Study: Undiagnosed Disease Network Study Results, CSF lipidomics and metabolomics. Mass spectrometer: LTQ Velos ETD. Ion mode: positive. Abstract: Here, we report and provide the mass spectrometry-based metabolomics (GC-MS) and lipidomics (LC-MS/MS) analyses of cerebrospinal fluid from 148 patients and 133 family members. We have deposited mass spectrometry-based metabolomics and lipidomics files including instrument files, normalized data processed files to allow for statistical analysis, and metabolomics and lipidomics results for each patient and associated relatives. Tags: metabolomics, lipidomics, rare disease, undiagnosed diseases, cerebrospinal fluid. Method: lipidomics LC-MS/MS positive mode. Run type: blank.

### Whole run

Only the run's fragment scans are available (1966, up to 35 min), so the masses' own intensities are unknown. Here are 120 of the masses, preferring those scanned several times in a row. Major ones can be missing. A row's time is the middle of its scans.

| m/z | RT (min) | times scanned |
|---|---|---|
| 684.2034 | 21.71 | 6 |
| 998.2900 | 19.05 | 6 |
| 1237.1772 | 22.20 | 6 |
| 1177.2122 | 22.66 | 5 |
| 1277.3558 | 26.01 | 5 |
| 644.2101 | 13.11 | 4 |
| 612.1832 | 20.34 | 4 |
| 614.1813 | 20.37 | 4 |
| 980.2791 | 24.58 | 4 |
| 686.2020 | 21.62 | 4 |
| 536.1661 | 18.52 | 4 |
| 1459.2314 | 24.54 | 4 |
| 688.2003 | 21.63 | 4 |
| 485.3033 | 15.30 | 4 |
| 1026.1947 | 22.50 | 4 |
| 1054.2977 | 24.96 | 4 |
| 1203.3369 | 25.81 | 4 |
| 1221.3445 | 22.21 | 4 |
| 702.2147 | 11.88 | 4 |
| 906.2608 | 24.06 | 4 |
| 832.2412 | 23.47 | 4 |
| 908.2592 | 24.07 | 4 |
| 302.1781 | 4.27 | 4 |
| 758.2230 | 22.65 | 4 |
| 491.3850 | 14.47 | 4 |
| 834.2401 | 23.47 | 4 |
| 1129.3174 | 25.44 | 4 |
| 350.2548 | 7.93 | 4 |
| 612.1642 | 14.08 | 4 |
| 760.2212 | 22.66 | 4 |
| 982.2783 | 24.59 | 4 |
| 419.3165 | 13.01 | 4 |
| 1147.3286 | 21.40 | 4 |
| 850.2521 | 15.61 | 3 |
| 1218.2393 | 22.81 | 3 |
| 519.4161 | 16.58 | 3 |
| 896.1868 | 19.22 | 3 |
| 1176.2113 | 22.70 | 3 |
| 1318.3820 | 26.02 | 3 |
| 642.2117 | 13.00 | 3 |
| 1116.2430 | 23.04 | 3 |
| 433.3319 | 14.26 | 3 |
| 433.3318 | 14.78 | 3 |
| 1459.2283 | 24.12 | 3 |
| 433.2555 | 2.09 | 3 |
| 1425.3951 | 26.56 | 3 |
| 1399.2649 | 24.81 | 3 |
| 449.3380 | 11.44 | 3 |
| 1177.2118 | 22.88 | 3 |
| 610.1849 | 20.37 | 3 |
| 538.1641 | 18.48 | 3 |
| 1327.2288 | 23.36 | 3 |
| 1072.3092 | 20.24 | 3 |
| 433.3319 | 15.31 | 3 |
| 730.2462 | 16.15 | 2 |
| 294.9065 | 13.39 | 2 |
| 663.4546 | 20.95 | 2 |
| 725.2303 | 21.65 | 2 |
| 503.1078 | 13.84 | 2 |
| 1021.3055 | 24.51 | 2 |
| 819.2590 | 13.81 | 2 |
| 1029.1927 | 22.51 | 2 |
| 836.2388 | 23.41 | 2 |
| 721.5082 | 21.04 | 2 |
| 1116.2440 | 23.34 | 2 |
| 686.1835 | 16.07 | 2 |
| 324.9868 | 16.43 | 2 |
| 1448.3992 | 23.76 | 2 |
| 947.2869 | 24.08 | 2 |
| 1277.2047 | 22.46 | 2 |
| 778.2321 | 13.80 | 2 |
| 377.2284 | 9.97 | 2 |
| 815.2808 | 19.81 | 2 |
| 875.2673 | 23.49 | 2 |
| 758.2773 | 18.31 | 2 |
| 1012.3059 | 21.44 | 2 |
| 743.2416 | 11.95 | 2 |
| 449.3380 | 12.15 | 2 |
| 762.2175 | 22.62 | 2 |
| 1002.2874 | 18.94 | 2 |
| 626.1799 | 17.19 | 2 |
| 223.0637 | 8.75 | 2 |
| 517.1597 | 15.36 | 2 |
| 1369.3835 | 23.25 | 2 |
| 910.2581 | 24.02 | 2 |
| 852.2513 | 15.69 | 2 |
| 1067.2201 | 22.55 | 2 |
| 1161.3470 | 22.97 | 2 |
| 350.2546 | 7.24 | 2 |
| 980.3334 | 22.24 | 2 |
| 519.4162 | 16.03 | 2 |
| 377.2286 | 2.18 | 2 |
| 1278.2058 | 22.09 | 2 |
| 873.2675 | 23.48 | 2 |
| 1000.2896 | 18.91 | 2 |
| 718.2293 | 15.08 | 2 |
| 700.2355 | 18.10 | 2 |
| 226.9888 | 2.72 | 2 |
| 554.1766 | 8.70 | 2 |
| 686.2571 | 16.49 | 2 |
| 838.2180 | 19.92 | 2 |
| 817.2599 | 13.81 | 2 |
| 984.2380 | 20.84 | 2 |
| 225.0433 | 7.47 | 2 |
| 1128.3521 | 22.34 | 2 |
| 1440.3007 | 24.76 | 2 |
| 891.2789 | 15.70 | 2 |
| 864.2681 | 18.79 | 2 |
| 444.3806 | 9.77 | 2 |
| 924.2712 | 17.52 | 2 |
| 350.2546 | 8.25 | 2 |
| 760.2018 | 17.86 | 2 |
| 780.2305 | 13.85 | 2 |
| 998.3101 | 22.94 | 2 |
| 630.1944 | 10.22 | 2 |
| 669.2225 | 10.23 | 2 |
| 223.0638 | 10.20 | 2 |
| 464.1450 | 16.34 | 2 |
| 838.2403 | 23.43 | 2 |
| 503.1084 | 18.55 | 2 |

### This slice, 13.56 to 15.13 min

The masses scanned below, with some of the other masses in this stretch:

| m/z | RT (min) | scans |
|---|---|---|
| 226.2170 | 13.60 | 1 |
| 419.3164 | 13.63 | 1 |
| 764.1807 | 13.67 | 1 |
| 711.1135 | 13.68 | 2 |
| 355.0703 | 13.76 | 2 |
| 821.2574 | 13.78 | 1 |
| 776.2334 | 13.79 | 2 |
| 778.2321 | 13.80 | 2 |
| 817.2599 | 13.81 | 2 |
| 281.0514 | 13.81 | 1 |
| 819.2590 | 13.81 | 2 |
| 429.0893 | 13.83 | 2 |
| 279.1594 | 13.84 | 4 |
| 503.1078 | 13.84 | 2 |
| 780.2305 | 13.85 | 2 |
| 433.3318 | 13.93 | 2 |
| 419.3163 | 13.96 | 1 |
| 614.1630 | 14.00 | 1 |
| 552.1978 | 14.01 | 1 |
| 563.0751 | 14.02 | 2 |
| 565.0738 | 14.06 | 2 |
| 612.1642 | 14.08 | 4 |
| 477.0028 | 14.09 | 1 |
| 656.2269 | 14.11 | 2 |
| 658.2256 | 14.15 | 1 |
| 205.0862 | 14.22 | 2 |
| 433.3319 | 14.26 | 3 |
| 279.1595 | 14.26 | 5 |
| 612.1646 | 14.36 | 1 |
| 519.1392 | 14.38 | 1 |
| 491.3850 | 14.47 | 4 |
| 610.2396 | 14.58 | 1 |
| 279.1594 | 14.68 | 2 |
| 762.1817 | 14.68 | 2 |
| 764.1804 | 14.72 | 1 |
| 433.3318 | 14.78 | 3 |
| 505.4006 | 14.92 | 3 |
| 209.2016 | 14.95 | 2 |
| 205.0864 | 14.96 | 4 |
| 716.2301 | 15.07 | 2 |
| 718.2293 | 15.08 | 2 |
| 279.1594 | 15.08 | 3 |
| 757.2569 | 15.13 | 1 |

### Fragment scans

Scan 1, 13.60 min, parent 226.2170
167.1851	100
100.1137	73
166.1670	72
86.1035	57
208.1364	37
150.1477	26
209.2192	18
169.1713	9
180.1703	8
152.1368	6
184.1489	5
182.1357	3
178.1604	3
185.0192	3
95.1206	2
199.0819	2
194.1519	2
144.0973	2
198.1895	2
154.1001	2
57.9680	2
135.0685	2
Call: By mass alone: 169.1713 C10H21N2+, 100.1137 C6H14N+.

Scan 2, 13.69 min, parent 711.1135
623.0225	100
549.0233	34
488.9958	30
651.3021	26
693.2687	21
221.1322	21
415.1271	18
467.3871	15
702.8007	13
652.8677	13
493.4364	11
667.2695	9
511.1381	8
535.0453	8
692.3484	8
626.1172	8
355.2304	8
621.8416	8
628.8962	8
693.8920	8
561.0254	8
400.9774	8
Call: Likely siloxane background ion. This scan alone may not settle the call. Estimated probability 0.93.

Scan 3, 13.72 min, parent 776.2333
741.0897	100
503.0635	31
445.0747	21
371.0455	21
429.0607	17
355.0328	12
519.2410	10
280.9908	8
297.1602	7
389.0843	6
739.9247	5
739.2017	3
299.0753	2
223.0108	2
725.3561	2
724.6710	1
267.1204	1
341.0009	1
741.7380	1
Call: Likely siloxane background ion. This scan alone may not settle the call. Estimated probability 0.93.

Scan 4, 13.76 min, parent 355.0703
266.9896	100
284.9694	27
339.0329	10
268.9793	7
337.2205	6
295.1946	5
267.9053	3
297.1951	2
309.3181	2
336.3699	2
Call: Likely inorganic or metal-containing ion. This scan alone may not settle the call. Estimated probability 0.78.

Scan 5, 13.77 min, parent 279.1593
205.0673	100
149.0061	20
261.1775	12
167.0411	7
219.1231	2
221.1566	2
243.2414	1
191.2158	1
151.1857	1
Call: Ion formula C16H23O4+; adduct and structure open. This scan alone may not settle the call. Much of the strong signal is not assigned to this ion.

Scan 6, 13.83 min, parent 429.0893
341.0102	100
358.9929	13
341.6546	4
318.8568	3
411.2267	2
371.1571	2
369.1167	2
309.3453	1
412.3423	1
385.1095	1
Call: Likely siloxane background ion. This scan alone may not settle the call. Estimated probability 0.93.

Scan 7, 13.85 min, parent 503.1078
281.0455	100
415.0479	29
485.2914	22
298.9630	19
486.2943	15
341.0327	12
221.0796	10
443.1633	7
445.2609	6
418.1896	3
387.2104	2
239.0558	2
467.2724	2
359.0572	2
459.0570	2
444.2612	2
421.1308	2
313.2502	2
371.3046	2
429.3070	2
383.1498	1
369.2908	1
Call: Likely siloxane background ion. This scan alone may not settle the call. Estimated probability 0.93.

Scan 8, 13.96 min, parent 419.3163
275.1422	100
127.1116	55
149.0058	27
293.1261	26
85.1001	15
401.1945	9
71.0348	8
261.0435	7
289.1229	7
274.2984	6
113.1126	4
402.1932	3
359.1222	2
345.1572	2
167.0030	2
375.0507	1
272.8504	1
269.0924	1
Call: Best ion formula, uncertain: C26H43O4+. This scan alone may not settle the call. Much of the strong signal is not assigned to this ion.

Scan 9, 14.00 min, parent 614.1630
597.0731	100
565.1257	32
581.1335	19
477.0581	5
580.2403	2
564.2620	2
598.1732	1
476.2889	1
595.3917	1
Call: Likely siloxane background ion. This scan alone may not settle the call. Estimated probability 0.93.

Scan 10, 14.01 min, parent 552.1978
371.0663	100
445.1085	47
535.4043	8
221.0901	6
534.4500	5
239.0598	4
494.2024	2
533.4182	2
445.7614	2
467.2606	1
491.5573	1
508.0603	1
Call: Likely siloxane background ion. This scan alone may not settle the call. Estimated probability 0.93.

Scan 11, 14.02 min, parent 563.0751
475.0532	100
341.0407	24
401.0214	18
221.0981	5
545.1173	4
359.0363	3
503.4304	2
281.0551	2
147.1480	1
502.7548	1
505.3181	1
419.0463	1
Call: Likely siloxane background ion. This scan alone may not settle the call. Estimated probability 0.93.

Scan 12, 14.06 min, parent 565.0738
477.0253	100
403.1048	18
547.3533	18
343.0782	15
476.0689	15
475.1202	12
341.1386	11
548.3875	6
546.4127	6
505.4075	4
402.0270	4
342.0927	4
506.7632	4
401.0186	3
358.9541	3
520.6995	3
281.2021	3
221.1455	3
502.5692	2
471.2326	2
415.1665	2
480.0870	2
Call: Likely siloxane background ion. This scan alone may not settle the call. Estimated probability 0.93.

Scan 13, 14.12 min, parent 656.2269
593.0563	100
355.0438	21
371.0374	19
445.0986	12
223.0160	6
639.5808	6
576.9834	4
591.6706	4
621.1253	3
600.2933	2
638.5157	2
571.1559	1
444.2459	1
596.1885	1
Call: Likely siloxane background ion. This scan alone may not settle the call. Estimated probability 0.93.

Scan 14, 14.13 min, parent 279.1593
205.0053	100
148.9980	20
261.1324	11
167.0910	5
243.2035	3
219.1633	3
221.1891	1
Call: Ion formula C16H23O4+; adduct and structure open. This scan alone may not settle the call. Much of the strong signal is not assigned to this ion.

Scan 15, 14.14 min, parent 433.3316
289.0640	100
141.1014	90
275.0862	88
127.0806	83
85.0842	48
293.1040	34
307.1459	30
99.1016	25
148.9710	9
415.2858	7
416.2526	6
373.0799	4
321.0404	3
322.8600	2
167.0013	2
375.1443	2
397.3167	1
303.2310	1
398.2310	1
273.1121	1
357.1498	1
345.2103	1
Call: Best ion formula, uncertain: C27H45O4+. This scan alone may not settle the call. Much of the strong signal is not assigned to this ion.

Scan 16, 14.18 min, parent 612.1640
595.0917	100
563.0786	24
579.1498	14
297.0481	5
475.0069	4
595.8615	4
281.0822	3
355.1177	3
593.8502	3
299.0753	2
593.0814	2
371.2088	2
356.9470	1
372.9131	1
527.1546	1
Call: Likely siloxane background ion. This scan alone may not settle the call. Estimated probability 0.93.

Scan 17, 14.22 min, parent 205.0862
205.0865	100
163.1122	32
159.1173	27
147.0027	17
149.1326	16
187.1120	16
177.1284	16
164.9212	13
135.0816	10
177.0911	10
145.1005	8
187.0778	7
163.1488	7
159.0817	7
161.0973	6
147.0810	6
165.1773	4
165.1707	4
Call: Ion formula C12H13O3+; adduct and structure open. This scan alone may not settle the call.

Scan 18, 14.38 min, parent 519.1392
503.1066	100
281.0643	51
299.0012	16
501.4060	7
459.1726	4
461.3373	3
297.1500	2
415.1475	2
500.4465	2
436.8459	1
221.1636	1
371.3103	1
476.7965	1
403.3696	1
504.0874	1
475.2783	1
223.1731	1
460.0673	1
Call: Likely siloxane background ion. This scan alone may not settle the call. Estimated probability 0.93.

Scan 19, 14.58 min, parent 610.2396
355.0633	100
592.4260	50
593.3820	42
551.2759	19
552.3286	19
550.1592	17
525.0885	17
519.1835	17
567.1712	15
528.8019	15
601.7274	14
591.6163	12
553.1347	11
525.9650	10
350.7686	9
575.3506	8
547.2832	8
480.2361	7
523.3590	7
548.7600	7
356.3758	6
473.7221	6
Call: Likely siloxane background ion. This scan alone may not settle the call. Estimated probability 0.93.

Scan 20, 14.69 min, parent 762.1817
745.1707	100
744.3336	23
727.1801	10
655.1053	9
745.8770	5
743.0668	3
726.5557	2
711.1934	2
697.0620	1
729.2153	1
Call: Likely siloxane background ion. This scan alone may not settle the call. Estimated probability 0.93.

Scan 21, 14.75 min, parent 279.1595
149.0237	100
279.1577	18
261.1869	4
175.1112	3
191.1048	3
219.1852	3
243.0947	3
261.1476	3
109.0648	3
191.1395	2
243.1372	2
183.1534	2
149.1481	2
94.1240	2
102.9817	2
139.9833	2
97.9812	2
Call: Ion C16H23O4+, likely [M+H]+ of C16H22O4; structure open. Estimated probability 0.75. Likely class: Benzene and substituted derivatives.

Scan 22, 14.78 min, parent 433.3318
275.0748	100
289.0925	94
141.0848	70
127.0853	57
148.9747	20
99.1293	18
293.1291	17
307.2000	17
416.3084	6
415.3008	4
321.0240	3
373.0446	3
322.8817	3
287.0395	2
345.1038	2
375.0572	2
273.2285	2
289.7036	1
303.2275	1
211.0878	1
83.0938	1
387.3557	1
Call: Best ion formula, uncertain: C27H45O4+. This scan alone may not settle the call. Much of the strong signal is not assigned to this ion.

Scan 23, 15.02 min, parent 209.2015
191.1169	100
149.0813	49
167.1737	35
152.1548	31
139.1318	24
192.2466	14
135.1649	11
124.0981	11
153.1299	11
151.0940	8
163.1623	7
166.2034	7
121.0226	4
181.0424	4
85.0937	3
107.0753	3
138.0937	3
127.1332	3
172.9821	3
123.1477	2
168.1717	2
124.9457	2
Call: Likely siloxane background ion. This scan alone may not settle the call. Estimated probability 0.93.

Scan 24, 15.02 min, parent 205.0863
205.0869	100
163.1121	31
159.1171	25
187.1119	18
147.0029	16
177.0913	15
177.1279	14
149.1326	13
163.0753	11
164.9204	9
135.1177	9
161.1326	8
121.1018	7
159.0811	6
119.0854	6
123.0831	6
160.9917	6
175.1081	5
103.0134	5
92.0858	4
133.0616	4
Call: Best ion formula, uncertain: C12H13O3+. This scan alone may not settle the call.

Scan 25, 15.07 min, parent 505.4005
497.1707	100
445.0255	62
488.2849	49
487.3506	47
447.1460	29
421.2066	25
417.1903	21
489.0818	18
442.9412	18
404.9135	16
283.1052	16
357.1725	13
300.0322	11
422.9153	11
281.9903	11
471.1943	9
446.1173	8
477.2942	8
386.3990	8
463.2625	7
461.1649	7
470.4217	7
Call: Best ion formula, uncertain: C30H53N2O4+. This scan alone may not settle the call. Much of the strong signal is not assigned to this ion.

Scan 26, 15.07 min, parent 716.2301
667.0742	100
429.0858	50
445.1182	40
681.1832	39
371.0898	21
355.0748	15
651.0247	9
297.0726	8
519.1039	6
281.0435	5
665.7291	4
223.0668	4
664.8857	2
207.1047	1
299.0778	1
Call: Likely siloxane background ion. This scan alone may not settle the call. Estimated probability 0.93.

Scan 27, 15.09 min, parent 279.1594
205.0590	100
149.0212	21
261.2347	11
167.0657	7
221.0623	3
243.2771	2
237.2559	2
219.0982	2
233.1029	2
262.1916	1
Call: Ion formula C16H23O4+; adduct and structure open. This scan alone may not settle the call. Much of the strong signal is not assigned to this ion.

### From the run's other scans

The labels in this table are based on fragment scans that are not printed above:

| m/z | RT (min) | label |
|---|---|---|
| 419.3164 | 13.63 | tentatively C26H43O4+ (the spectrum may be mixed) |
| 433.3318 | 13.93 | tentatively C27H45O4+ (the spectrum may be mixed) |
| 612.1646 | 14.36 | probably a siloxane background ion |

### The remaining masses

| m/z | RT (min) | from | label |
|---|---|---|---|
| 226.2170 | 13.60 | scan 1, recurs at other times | unassigned (perhaps background, or a peak's tail) |
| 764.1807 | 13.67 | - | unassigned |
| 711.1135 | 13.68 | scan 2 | probably a siloxane background ion |
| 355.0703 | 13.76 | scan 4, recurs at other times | probably an inorganic or metal-containing ion (perhaps background, or a peak's tail) |
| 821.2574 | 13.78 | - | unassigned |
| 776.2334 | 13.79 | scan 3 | probably a siloxane background ion |
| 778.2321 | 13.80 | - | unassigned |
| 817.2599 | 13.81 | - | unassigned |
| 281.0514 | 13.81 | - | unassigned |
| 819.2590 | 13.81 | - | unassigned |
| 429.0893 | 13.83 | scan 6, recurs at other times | probably a siloxane background ion (perhaps background, or a peak's tail) |
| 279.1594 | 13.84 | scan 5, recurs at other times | probably C16H23O4+ (the spectrum may be mixed) (perhaps background, or a peak's tail) |
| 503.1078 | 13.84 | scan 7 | probably a siloxane background ion |
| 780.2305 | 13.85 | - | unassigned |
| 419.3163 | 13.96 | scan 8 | tentatively C26H43O4+ (the spectrum may be mixed) |
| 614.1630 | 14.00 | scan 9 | probably a siloxane background ion |
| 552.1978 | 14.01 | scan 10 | probably a siloxane background ion |
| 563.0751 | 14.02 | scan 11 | probably a siloxane background ion |
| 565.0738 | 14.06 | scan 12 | probably a siloxane background ion |
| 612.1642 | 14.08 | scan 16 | probably a siloxane background ion |
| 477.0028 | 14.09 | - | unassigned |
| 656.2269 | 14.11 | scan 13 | probably a siloxane background ion |
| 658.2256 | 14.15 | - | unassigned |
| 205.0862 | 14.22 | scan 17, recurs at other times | probably C12H13O3+ (perhaps background, or a peak's tail) |
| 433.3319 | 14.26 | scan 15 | tentatively C27H45O4+ (the spectrum may be mixed) |
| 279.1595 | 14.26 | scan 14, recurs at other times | probably C16H23O4+ (the spectrum may be mixed) (perhaps background, or a peak's tail) |
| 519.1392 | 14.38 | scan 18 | probably a siloxane background ion |
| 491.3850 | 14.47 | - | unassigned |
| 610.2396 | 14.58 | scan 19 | probably a siloxane background ion |
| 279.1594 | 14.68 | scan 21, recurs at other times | probably C16H22O4 [M+H]+ (perhaps background, or a peak's tail) |
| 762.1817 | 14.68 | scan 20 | probably a siloxane background ion |
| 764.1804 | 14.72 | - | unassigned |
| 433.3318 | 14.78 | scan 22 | tentatively C27H45O4+ (the spectrum may be mixed) |
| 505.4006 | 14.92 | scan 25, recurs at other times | tentatively C30H53N2O4+ (the spectrum may be mixed) (perhaps background, or a peak's tail) |
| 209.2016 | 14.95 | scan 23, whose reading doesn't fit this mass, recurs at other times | unassigned (perhaps background, or a peak's tail) |
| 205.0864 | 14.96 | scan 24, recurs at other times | tentatively C12H13O3+ (perhaps background, or a peak's tail) |
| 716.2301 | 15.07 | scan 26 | probably a siloxane background ion |
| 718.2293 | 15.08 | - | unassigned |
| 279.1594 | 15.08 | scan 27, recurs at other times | probably C16H23O4+ (the spectrum may be mixed) (perhaps background, or a peak's tail) |
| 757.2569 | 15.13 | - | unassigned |